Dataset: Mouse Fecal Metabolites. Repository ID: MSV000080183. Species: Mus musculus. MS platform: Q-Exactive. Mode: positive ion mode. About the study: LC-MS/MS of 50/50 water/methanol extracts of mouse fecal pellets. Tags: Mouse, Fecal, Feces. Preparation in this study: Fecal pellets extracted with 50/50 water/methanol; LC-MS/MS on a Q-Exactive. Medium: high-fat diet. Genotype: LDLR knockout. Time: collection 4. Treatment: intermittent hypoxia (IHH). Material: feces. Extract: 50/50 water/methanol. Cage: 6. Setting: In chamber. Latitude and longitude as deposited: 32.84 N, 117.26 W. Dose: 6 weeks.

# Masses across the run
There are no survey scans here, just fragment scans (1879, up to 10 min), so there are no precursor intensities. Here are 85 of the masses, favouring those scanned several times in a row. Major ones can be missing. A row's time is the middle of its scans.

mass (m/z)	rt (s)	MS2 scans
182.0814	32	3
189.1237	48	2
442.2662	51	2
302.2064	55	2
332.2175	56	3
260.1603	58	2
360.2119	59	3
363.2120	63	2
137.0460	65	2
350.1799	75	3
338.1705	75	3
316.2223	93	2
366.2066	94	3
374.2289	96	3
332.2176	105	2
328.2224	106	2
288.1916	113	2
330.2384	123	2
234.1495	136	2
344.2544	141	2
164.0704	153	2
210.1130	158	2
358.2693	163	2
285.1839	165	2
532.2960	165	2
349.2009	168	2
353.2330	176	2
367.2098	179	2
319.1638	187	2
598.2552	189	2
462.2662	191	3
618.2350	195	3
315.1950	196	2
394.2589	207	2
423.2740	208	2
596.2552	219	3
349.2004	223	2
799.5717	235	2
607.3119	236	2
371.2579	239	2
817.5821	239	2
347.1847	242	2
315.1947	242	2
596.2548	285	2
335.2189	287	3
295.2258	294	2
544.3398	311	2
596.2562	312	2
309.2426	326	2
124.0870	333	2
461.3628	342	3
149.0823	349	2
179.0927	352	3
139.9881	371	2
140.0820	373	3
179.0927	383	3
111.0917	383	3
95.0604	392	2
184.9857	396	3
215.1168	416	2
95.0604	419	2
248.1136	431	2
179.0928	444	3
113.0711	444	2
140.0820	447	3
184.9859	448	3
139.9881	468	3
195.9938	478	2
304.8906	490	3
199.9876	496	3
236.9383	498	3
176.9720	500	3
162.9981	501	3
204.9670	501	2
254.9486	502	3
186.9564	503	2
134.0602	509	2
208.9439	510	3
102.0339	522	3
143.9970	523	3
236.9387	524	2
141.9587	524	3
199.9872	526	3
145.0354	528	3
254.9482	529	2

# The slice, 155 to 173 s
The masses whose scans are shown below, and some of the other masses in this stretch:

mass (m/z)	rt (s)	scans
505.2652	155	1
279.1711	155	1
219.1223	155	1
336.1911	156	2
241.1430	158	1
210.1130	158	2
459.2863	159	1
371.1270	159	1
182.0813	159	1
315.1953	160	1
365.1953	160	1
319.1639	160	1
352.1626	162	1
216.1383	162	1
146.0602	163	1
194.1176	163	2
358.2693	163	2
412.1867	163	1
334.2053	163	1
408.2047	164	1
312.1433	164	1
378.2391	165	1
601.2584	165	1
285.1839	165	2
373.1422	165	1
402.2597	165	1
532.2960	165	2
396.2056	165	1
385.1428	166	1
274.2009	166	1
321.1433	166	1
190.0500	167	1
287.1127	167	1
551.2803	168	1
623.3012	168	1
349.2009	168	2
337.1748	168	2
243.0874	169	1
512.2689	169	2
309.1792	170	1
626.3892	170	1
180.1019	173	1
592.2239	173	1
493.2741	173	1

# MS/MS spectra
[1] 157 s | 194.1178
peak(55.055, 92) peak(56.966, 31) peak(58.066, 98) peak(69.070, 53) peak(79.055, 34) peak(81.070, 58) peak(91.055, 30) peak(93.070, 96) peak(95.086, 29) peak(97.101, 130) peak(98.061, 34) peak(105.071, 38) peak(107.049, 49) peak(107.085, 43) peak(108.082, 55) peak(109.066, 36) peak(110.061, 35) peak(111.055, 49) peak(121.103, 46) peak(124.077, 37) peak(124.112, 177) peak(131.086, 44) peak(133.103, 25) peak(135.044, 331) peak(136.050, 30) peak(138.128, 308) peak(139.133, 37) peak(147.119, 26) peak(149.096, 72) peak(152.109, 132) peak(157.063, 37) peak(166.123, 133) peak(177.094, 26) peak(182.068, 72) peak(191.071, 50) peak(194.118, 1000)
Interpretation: Composition C11H16NO2+; not identified further. Estimated probability 0.98.
Peak formulas, by exact mass:
  194.118: precursor
  166.123: C10H16NO+
  149.096: C10H13O+
  138.128: C9H16N+
  135.044: C8H7O2+
  131.086: C10H11+
  124.112: C8H14N+
  110.061: C6H8NO+
  109.066: C7H9O+
  108.082: C7H10N+
  107.085: C8H11+
  107.049: C7H7O+
  105.071: C8H9+
  98.061: C5H8NO+
  97.101: C7H13+
  95.086: C7H11+
  93.070: C7H9+
  91.055: C7H7+
  81.070: C6H9+
  79.055: C6H7+
  69.070: C5H9+
  58.066: C3H8N+
  55.055: C4H7+

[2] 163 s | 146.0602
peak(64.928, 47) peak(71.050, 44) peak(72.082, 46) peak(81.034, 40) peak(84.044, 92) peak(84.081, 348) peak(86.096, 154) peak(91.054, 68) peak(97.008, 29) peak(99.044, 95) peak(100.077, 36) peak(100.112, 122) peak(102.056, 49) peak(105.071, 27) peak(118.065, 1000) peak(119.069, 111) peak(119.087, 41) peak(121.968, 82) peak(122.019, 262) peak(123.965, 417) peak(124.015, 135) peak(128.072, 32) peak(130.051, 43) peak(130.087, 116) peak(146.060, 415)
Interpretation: Composition C9H8NO+; not identified further. Some main peaks are unassigned, so the spectrum may be mixed.

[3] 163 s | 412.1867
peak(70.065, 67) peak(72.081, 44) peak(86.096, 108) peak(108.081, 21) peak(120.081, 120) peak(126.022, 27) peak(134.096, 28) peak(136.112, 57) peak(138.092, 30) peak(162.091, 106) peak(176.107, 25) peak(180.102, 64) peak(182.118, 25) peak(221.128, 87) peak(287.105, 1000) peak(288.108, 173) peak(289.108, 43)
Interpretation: Small ions: 136.112 C9H14N+, 120.081 C8H10N+, 86.096 C5H12N+, 70.065 C4H8N+. Ranked ion formulas (unconfirmed): C22H26N3O5+, score 0.47. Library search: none.

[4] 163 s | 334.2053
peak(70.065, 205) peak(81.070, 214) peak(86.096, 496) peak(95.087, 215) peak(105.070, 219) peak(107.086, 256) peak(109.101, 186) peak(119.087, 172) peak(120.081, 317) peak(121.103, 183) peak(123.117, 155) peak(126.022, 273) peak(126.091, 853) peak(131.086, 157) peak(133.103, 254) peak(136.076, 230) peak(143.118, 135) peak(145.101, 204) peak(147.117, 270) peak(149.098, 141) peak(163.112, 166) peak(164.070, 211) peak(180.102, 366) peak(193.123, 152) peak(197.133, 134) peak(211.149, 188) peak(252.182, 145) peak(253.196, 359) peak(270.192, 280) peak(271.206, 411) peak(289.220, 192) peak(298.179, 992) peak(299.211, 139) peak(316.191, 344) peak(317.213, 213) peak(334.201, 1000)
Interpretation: Small ions: 147.117 C11H15+, 145.101 C11H13+, 131.086 C10H11+, 123.117 C9H15+, 120.081 C8H10N+, 109.101 C8H13+, 107.086 C8H11+, 105.070 C8H9+, 95.087 C7H11+, 86.096 C5H12N+, 81.070 C6H9+, 70.065 C4H8N+. Often a marker: 120.081 (phenylalanine immonium), 86.096 (leucine or isoleucine immonium), 70.065 (proline immonium); isomers are possible. No formula scored well. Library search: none.

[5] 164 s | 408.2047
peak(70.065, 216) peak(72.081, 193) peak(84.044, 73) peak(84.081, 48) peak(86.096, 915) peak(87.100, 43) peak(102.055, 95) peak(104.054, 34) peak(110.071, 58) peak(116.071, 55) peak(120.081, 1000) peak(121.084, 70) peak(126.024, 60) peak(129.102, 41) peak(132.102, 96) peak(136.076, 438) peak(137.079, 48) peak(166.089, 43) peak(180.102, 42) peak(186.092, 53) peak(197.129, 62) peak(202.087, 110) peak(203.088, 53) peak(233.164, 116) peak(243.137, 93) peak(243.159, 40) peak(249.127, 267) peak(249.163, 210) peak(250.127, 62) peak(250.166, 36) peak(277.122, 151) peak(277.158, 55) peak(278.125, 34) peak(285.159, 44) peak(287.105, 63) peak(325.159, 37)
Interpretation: Small ions: 120.081 C8H10N+, 116.071 C5H10NO2+, 102.055 C4H8NO2+, 86.096 C5H12N+, 84.044 C4H6NO+, 72.081 C4H10N+, 70.065 C4H8N+. Often a marker: 120.081 (phenylalanine immonium), 86.096 (leucine or isoleucine immonium), 70.065 (proline immonium); isomers are possible. No formula scored well. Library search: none.

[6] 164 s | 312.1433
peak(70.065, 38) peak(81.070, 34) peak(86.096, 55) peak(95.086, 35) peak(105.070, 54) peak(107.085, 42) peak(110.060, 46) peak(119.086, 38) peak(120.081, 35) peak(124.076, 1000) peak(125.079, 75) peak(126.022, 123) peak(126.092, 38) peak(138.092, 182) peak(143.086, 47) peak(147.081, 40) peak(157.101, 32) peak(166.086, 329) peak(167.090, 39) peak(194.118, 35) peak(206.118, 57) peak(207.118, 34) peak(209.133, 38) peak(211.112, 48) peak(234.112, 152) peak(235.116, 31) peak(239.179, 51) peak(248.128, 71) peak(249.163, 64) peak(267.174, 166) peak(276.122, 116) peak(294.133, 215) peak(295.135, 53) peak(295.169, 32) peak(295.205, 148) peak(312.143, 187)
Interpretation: C15H22NO6+; most likely C15H21NO6 as [M+H]+. No structure assigned. Estimated probability 0.71.
Structure candidates for C15H21NO6 [M+H]+, most likely first:
  0.14 Domoic acid, CC(=CC=CC(C)C(=O)O)C1CNC(C(=O)O)C1CC(=O)O
  0.86 not listed
Peak formulas, by exact mass:
  312.143: precursor
  294.133: C15H20NO5+
  276.122: C15H18NO4+
  248.128: C14H18NO3+
  234.112: C13H16NO3+
  206.118: C12H16NO2+
  166.086: C9H12NO2+
  143.086: C11H11+
  138.092: C8H12NO+
  124.076: C7H10NO+
  110.060: C6H8NO+
  107.085: C8H11+
  105.070: C8H9+
  86.096: C5H12N+

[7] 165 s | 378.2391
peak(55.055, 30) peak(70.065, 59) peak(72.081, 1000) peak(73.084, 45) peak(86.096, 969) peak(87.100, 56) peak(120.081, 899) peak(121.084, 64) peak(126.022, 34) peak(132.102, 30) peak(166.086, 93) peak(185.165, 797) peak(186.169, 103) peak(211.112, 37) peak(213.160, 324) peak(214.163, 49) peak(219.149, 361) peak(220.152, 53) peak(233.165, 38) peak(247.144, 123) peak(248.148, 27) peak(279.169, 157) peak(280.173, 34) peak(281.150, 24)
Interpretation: C20H32N3O4+; most likely C20H31N3O4 as [M+H]+. No structure assigned. Estimated probability 0.98.
Structure candidates for C20H31N3O4 [M+H]+, most likely first:
  0.19 Val-Leu-Phe, CC(C)CC(NC(=O)C(N)C(C)C)C(=O)NC(Cc1ccccc1)C(=O)O
  0.08 Val-Ile-Phe, CCC(C)C(NC(=O)C(N)C(C)C)C(=O)NC(Cc1ccccc1)C(=O)O
  0.73 not listed
Peak formulas, by exact mass:
  279.169: C15H23N2O3+
  247.144: C14H19N2O2+
  219.149: C13H19N2O+
  213.160: C11H21N2O2+
  185.165: C10H21N2O+
  166.086: C9H12NO2+
  120.081: C8H10N+
  86.096: C5H12N+
  72.081: C4H10N+
  70.065: C4H8N+

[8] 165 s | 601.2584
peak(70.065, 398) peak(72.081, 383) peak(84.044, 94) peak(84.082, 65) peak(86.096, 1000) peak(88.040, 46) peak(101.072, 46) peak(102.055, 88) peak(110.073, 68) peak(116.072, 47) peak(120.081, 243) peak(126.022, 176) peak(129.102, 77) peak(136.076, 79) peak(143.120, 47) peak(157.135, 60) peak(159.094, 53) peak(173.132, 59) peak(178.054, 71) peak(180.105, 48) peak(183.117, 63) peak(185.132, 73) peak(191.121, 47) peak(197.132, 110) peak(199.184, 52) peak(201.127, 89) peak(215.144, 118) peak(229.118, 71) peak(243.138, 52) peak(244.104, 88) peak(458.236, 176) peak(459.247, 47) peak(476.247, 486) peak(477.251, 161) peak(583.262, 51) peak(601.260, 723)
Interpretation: Small ions: 120.081 C8H10N+, 102.055 C4H8NO2+, 86.096 C5H12N+, 84.082 C5H10N+, 84.044 C4H6NO+, 72.081 C4H10N+, 70.065 C4H8N+. Often a marker: 120.081 (phenylalanine immonium), 86.096 (leucine or isoleucine immonium), 70.065 (proline immonium); isomers are possible. No formula scored well. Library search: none.

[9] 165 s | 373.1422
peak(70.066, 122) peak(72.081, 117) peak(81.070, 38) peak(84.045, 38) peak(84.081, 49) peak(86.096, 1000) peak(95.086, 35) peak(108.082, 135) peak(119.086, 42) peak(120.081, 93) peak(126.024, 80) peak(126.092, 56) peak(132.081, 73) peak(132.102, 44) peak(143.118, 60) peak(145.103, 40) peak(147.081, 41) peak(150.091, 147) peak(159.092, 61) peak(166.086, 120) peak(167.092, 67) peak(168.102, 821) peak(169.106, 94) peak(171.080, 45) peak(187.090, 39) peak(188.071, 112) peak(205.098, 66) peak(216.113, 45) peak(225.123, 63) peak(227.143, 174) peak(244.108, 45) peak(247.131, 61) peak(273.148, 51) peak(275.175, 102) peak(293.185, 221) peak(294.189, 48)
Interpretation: Neutral losses: SO3 to 293.185. Small ions: 159.092 C10H11N2+, 132.081 C9H10N+, 120.081 C8H10N+, 108.082 C7H10N+, 86.096 C5H12N+, 72.081 C4H10N+, 70.066 C4H8N+. Often a marker: 86.096 (leucine or isoleucine immonium); isomers are possible. Ranked ion formulas (unconfirmed): C16H25N2O6S+, score 0.21. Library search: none.

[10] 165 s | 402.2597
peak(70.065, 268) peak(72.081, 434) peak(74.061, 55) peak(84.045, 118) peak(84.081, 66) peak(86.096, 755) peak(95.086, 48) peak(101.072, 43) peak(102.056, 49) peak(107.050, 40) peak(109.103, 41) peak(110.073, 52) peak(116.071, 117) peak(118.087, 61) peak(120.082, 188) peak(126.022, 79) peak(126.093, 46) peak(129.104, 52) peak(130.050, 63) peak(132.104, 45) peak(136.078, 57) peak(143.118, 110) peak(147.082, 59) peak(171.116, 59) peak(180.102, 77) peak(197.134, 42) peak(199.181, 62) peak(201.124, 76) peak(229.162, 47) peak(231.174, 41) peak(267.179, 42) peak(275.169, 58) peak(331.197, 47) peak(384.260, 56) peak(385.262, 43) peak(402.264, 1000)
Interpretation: Small ions: 130.050 C5H8NO3+, 118.087 C5H12NO2+, 116.071 C5H10NO2+, 102.056 C4H8NO2+, 101.072 C4H9N2O+, 95.086 C7H11+, 86.096 C5H12N+, 84.081 C5H10N+, 84.045 C4H6NO+, 74.061 C3H8NO+, 72.081 C4H10N+, 70.065 C4H8N+. Often a marker: 86.096 (leucine or isoleucine immonium), 84.045 (glutamate or glutamine fragment), 70.065 (proline immonium); isomers are possible. Ranked ion formulas (unconfirmed): C19H36N3O6+, score 0.16. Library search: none.

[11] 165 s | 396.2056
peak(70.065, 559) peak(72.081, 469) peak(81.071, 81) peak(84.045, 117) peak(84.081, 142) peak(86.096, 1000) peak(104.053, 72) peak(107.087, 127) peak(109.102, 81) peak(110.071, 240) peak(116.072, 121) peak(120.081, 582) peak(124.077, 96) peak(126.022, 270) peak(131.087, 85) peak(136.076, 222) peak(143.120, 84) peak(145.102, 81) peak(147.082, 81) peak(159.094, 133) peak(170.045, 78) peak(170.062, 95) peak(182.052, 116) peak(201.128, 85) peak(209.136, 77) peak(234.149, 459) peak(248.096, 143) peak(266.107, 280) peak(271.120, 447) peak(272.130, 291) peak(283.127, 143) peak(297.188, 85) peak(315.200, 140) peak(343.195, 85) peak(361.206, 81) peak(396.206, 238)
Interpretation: Small ions: 120.081 C8H10N+, 109.102 C8H13+, 107.087 C8H11+, 86.096 C5H12N+, 84.081 C5H10N+, 84.045 C4H6NO+, 81.071 C6H9+, 72.081 C4H10N+, 70.065 C4H8N+. Often a marker: 120.081 (phenylalanine immonium), 86.096 (leucine or isoleucine immonium), 70.065 (proline immonium); isomers are possible. No formula scored well. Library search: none.

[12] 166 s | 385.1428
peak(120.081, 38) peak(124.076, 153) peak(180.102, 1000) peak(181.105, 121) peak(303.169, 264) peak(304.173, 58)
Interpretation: Ranked ion formulas (unconfirmed): C17H25N2O6S+, score 0.22. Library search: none.

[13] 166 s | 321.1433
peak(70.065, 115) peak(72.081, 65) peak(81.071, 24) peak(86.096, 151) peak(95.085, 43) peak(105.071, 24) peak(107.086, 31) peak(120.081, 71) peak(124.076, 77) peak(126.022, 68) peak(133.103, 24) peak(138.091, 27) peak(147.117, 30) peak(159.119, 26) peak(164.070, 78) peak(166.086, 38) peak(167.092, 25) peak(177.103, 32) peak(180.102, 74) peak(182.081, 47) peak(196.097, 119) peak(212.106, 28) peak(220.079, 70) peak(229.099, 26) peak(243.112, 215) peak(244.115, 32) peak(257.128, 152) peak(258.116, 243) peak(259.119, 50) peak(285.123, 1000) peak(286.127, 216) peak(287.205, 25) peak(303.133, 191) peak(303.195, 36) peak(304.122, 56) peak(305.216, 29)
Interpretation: C16H21N2O5+; most likely C16H20N2O5 as [M+H]+. No structure assigned. Estimated probability 0.86.
Peak formulas, by exact mass:
  303.133: C16H19N2O4+
  285.123: C16H17N2O3+
  257.128: C15H17N2O2+
  243.112: C14H15N2O2+
  196.097: C10H14NO3+
  182.081: C9H12NO3+
  180.102: C10H14NO2+
  164.070: C9H10NO2+
  124.076: C7H10NO+
  120.081: C8H10N+
  95.085: C7H11+
  86.096: C5H12N+
  72.081: C4H10N+
  70.065: C4H8N+

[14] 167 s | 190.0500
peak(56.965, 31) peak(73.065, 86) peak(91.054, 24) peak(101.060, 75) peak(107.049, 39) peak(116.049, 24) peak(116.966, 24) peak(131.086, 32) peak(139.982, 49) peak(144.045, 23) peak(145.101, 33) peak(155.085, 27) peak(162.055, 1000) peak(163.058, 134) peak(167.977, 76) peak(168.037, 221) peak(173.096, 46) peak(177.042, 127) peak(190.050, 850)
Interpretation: C10H8NO3+; most likely C10H7NO3 as [M+H]+. No structure assigned. This scan alone may not settle the call. Estimated probability 0.91.
Structure candidates for C10H7NO3 [M+H]+, most likely first:
  0.44 Kynurenic acid, O=C(O)c1cc(=O)c2ccccc2[nH]1
  0.10 8-hydroxy-2-quinolinecarboxylic acid, O=C(O)c1ccc2cccc(O)c2n1
  0.03 7-hydroxyquinoline-2-carboxylic acid, O=C(O)c1ccc2ccc(O)cc2n1
  0.43 not listed
Peak formulas, by exact mass:
  190.050: precursor
  177.042: C9H7NO3+•
  162.055: C9H8NO2+

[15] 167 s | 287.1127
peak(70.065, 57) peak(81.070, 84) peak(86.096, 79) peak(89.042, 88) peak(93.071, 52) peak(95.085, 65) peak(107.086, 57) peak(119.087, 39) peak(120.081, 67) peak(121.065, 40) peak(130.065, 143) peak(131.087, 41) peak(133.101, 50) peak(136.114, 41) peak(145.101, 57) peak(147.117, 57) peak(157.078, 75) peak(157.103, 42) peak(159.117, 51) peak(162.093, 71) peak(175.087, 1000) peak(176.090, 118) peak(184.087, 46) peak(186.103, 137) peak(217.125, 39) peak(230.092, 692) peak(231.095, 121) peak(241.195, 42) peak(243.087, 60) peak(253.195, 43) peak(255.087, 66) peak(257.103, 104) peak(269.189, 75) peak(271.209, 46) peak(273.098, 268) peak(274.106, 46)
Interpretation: Best ion formula, uncertain: C14H15N4O3+. Estimated probability 0.88.
Peak formulas, by exact mass:
  273.098: C13H13N4O3+
  257.103: C13H13N4O2+
  255.087: C13H11N4O2+
  243.087: C12H11N4O2+
  230.092: C12H12N3O2+
  186.103: C11H12N3+
  184.087: C11H10N3+
  175.087: C10H11N2O+
  159.117: C12H15+
  147.117: C11H15+
  145.101: C11H13+
  133.101: C10H13+
  130.065: C9H8N+
  120.081: C8H10N+
  107.086: C8H11+
  95.085: C7H11+
  93.071: C7H9+
  81.070: C6H9+
  70.065: C4H8N+

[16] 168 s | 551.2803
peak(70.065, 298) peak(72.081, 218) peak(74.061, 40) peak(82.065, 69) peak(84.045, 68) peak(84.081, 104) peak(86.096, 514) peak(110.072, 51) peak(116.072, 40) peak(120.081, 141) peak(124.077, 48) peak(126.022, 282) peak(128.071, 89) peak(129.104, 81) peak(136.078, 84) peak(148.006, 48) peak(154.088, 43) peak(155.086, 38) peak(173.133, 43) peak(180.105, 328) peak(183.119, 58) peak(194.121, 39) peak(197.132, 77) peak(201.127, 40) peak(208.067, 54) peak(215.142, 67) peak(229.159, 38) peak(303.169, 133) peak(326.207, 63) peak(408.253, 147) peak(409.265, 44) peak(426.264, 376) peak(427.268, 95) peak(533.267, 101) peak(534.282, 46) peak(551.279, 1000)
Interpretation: Neutral losses: H2O to 533.267. Small ions: 173.133 C13H17+, 155.086 C12H11+, 120.081 C8H10N+, 86.096 C5H12N+, 84.081 C5H10N+, 84.045 C4H6NO+, 82.065 C5H8N+, 74.061 C3H8NO+, 72.081 C4H10N+, 70.065 C4H8N+. Often a marker: 120.081 (phenylalanine immonium), 86.096 (leucine or isoleucine immonium), 84.081 (lysine or pipecolate immonium); isomers are possible. No formula scored well. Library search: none.

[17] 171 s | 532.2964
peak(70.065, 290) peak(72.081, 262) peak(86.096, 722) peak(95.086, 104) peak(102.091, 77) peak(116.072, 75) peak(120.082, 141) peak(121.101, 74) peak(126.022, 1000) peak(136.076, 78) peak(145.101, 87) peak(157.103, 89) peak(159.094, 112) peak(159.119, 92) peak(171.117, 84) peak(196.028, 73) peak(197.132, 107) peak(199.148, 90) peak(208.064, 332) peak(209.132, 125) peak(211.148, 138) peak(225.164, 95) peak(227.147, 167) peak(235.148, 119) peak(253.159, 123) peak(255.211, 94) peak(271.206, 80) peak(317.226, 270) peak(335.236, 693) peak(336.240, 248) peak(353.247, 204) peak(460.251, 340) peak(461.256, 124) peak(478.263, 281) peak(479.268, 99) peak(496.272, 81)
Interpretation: C26H46NO8S+; most likely C26H45NO8S as [M+H]+. No structure assigned. Estimated probability 0.92.
Structure candidates for C26H45NO8S [M+H]+, most likely first:
  0.04 CC(CCC(=O)NCCS(=O)(=O)O)C1CCC2(O)C3C(O)CC4CC(O)CC(O)C4(C)C3CCC12C
  0.03 CC(CCC(=O)NCCS(=O)(=O)O)C1CCC2C3C(O)C(O)C4CC(O)CCC4(C)C3CC(O)C12C (in silico)
  0.03 CC(CCC(=O)NCCS(=O)(=O)O)C1C(O)CC2C3C(O)C(O)C4CC(O)CCC4(C)C3CCC21C (in silico)
  0.90 not listed
Peak formulas, by exact mass:
  496.272: C26H42NO6S+
  478.263: C26H40NO5S+
  460.251: C26H38NO4S+
  353.247: C24H33O2+
  335.236: C24H31O+
  317.226: C24H29+
  271.206: C19H27O+
  255.211: C19H27+
  253.159: C18H21O+
  235.148: C18H19+
  227.147: C13H23OS+
  225.164: C17H21+
  211.148: C16H19+
  209.132: C16H17+
  208.064: C7H14NO4S+
  199.148: C15H19+
  197.132: C15H17+
  196.028: C5H10NO5S+
  171.117: C13H15+
  145.101: C11H13+
  136.076: C8H10NO+
  126.022: C2H8NO3S+
  121.101: C9H13+
  102.091: C5H12NO+
  95.086: C7H11+
  86.096: C5H12N+
  72.081: C4H10N+
  70.065: C4H8N+

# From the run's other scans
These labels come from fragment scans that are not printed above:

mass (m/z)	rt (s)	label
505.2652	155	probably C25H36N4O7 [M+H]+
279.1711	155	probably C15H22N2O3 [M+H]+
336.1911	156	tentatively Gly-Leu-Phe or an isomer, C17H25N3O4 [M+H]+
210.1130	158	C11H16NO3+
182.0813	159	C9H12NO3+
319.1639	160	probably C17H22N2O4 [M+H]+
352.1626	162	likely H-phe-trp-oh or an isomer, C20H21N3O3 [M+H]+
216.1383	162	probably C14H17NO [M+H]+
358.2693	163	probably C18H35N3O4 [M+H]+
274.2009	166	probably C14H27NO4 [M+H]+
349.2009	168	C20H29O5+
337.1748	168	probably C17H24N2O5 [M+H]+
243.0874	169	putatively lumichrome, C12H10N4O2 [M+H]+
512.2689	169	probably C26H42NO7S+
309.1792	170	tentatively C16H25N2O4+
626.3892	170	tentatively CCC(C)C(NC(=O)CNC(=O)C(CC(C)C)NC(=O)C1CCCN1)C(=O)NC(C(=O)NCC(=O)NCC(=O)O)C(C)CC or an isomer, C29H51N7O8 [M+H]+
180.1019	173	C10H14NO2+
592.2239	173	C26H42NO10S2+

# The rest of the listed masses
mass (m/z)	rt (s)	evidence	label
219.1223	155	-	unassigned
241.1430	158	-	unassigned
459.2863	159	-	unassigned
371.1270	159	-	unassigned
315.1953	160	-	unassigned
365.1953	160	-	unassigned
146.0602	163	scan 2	probably C9H8NO+ (the spectrum may be mixed)
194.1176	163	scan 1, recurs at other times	C11H16NO2+ (perhaps background, or a peak's tail)
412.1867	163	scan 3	unassigned
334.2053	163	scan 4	unassigned
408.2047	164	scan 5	unassigned
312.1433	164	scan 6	probably C15H21NO6 [M+H]+
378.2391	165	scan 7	probably C20H31N3O4 [M+H]+
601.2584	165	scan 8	unassigned
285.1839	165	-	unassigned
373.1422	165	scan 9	unassigned
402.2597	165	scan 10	unassigned
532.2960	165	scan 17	probably C26H45NO8S [M+H]+
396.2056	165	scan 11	unassigned
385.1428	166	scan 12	unassigned
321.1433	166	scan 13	probably C16H20N2O5 [M+H]+
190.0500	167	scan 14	probably C10H7NO3 [M+H]+
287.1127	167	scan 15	tentatively C14H15N4O3+
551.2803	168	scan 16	unassigned
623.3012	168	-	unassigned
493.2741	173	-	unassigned